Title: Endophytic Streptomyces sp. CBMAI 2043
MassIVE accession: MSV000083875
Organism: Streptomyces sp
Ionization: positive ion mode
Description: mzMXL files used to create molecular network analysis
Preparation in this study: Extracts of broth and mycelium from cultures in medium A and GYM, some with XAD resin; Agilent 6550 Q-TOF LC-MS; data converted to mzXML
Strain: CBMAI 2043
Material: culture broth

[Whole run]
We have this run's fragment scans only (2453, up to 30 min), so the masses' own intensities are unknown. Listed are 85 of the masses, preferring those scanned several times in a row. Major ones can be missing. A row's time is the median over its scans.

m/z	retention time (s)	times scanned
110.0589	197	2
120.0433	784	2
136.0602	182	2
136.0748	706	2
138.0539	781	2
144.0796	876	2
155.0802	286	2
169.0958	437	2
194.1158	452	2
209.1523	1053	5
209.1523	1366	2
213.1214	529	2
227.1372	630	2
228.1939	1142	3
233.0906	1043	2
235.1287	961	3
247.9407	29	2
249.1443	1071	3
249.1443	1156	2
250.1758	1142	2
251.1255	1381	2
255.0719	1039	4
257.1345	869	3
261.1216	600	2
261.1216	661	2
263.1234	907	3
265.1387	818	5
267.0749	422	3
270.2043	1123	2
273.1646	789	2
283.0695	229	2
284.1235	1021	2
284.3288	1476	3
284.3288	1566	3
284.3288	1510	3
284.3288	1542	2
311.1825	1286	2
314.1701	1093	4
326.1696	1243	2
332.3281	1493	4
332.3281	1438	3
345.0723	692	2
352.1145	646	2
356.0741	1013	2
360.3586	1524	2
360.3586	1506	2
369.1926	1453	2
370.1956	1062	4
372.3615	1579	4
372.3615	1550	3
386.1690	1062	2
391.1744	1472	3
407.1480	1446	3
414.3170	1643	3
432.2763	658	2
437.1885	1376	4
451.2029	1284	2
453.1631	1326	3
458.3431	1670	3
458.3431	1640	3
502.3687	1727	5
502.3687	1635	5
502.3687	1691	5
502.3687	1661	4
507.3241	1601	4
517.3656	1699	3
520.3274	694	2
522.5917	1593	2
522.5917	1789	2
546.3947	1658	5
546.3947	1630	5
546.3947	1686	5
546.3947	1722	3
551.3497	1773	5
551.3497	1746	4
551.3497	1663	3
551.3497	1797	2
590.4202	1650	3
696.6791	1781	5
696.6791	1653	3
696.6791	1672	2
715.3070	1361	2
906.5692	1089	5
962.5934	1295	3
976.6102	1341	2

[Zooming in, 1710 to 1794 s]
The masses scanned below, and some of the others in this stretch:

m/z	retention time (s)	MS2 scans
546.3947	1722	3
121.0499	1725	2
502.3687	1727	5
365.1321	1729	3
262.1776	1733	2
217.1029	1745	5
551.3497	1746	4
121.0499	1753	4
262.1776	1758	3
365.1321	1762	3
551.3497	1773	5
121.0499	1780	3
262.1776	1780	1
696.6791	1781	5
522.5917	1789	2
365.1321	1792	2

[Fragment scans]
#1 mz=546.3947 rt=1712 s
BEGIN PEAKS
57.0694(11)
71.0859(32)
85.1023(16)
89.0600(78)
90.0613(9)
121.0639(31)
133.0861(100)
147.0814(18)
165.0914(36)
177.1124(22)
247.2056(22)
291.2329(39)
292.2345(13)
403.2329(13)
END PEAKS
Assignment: Peaks explained: 291.2329 C19H31O2+, 165.0914 C10H13O2+. Tentatively CCCCCCCCCc1ccc(OCCOCCOCCOCCOCCOCCOCCO)cc1 or a related isomer (C29H52O8, [M+NH4]+). Likely class: Benzene and substituted derivatives.
Ranked candidates for C29H52O8 [M+NH4]+:
- CCCCCCCCCc1ccc(OCCOCCOCCOCCOCCOCCOCCO)cc1 22%
- CCCCCCC(C)(C)c1ccc(OCCOCCOCCOCCOCCOCCOCCO)cc1 18%
- none of these 60%

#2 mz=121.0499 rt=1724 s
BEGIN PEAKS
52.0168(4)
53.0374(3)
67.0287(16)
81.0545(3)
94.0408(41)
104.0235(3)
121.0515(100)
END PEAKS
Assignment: Mass differences fit HCN to 94.0408. Tentatively Purine, c1ncc2nc[nH]c2n1 (C5H4N4, [M+H]+). A better scan would help confirm this.
Ranked candidates for C5H4N4 [M+H]+:
- Purine, c1ncc2nc[nH]c2n1 66%
- 2,4,7,8-tetrazabicyclo[4.2.1]nona-1(8),2,4,6(9)-tetraene, C1=NC=Nc2cc1[nH]n2 3%
- none of these 31%

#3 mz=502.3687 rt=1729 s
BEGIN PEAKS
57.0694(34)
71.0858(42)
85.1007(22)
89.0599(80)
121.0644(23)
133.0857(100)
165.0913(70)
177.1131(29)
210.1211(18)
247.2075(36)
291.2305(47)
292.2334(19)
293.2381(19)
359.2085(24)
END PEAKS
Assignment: Tentatively CCCCCCCCCc1ccc(OCCOCCOCCOCCOCCOCCO)cc1 or a related isomer (C27H48O7, [M+NH4]+). Likely class: Phenol ethers.
Ranked candidates for C27H48O7 [M+NH4]+:
- CCCCCCCCCc1ccc(OCCOCCOCCOCCOCCOCCO)cc1 41%
- CCCCCCC(C)(C)c1ccc(OCCOCCOCCOCCOCCOCCO)cc1 15%
- CCCCCCCCCc1ccccc1OCCOCCOCCOCCOCCOCCO 5%
- none of these 39%

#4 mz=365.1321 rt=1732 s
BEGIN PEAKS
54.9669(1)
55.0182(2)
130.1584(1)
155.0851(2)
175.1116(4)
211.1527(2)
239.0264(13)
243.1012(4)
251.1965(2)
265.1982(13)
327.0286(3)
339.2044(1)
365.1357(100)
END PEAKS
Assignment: Tentative composition C20H22NaO5+. A better scan would help confirm this.

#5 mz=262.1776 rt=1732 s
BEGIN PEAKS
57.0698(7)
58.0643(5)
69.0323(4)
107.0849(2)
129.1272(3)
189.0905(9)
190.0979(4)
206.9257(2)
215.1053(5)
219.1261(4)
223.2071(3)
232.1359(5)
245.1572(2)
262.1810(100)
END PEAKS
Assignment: The ion is C16H24NO2+.

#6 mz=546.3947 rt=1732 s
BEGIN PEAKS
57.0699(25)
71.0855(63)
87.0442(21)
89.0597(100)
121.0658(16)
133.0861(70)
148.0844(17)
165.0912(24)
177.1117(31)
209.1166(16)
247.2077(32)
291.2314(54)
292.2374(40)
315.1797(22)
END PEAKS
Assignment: Assigned ions: 291.2314 C19H31O2+, 165.0912 C10H13O2+, 71.0855 C5H11+, 57.0699 C4H9+. Tentatively CCCCCCCCCc1ccc(OCCOCCOCCOCCOCCOCCOCCO)cc1 or a related isomer (C29H52O8, [M+NH4]+). Likely class: Benzene and substituted derivatives.
Ranked candidates for C29H52O8 [M+NH4]+:
- CCCCCCCCCc1ccc(OCCOCCOCCOCCOCCOCCOCCO)cc1 21%
- CCCCCCC(C)(C)c1ccc(OCCOCCOCCOCCOCCOCCOCCO)cc1 18%
- none of these 61%

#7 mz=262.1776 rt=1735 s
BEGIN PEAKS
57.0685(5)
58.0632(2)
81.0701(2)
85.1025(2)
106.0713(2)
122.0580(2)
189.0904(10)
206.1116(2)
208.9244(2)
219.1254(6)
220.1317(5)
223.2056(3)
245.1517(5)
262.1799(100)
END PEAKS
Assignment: The ion is C16H24NO2+.

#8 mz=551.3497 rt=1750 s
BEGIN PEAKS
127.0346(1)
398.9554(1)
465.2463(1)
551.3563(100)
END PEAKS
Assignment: Tentative composition C29H52NaO8+. This ion alone may not settle the call.

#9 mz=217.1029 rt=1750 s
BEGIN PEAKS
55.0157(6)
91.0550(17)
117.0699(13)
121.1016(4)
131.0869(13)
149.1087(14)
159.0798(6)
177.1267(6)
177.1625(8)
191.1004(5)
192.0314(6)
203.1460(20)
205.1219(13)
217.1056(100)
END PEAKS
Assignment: Low-mass fragments fit 121.1016 C9H13+, 117.0699 C9H9+. No confident formula. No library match.

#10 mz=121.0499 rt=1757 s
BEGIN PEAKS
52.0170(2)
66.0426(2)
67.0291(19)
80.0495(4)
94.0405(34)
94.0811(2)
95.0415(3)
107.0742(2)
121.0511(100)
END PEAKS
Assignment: Mass differences fit HCN to 94.0405. Peaks explained: 94.0405 C4H4N3+, 67.0291 C3H3N2+. Tentatively Purine, c1ncc2nc[nH]c2n1 (C5H4N4, [M+H]+).
Ranked candidates for C5H4N4 [M+H]+:
- Purine, c1ncc2nc[nH]c2n1 69%
- 2,4,7,8-tetrazabicyclo[4.2.1]nona-1(8),2,4,6(9)-tetraene, C1=NC=Nc2cc1[nH]n2 3%
- none of these 28%

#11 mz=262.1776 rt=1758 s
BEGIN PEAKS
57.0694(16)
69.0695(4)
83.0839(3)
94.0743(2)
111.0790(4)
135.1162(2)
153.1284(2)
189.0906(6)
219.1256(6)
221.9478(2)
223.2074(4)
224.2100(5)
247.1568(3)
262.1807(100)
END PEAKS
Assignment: Fragment formulas: 189.0906 C12H13O2+, 57.0694 C4H9+. The ion is C16H24NO2+.

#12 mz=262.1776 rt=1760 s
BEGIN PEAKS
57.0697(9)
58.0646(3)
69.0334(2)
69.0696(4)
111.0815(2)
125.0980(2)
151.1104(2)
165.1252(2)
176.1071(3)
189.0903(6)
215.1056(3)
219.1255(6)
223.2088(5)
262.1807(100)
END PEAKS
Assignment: The ion is C16H24NO2+.

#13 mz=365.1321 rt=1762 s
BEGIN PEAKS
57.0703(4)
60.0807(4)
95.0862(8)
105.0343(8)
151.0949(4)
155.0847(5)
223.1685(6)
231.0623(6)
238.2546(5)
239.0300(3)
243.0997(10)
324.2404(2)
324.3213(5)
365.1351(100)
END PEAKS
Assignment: Tentative composition C20H22NaO5+.

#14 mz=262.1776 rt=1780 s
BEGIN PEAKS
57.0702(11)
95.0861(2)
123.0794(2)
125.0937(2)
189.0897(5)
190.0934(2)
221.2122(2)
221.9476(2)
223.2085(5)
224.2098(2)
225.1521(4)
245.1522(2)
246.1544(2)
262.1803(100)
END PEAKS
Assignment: The ion is C16H24NO2+.

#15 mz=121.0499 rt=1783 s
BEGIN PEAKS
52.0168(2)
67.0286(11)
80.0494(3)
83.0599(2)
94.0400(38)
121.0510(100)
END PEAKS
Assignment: Mass differences fit HCN to 94.0400. [M+H]+ of C5H4N4, probably Purine, c1ncc2nc[nH]c2n1.
Ranked candidates for C5H4N4 [M+H]+:
- Purine, c1ncc2nc[nH]c2n1 84%
- none of these 16%

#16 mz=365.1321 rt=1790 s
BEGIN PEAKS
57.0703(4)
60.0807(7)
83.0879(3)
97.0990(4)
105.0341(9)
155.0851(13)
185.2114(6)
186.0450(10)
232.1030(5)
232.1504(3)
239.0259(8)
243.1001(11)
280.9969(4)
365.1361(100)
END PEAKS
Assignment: Fragments: 243.1001 C13H16NaO3+, 155.0851 C12H11+, 105.0341 C7H5O+. Tentative composition C20H22NaO5+.

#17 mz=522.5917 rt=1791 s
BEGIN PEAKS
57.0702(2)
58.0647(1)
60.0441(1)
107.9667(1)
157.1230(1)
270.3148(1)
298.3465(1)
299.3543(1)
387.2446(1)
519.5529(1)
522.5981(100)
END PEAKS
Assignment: C36H76N+; most likely C36H75N as [M+H]+. No structure assigned. Likely class: Organonitrogen compounds.
Ranked candidates:
- N,N-Didodecyl-1-dodecanamine, CCCCCCCCCCCCN(CCCCCCCCCCCC)CCCCCCCCCCCC as [M+H]+ 34%
- hexadecyl-dimethyl-octadecylazanium, CCCCCCCCCCCCCCCCCC[N+](C)(C)CCCCCCCCCCCCCCCC as [M]+ 4%
- none of these 62%

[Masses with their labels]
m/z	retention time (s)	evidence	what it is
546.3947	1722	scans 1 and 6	tentatively CCCCCCCCCc1ccc(OCCOCCOCCOCCOCCOCCOCCO)cc1 or an isomer, C29H52O8 [M+NH4]+, usually a lab contaminant
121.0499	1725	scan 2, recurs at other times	tentatively Purine, C5H4N4 [M+H]+ (perhaps background, or a peak's tail)
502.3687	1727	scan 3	tentatively CCCCCCCCCc1ccc(OCCOCCOCCOCCOCCOCCO)cc1 or an isomer, C27H48O7 [M+NH4]+, usually a lab contaminant
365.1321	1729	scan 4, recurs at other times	tentatively C20H22NaO5+ (perhaps background, or a peak's tail)
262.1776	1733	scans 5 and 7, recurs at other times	C16H24NO2+ (perhaps background, or a peak's tail)
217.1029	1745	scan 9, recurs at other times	unlabelled (perhaps background, or a peak's tail)
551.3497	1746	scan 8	tentatively C29H52NaO8+
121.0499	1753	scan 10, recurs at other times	tentatively Purine, C5H4N4 [M+H]+ (perhaps background, or a peak's tail)
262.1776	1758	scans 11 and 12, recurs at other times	C16H24NO2+ (perhaps background, or a peak's tail)
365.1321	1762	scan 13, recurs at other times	tentatively C20H22NaO5+ (perhaps background, or a peak's tail)
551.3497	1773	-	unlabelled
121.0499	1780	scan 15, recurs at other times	likely Purine, C5H4N4 [M+H]+ (perhaps background, or a peak's tail)
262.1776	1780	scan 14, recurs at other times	probably C16H24NO2+ (perhaps background, or a peak's tail)
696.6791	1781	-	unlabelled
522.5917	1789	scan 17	probably C36H75N [M+H]+
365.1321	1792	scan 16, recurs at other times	tentatively C20H22NaO5+ (perhaps background, or a peak's tail)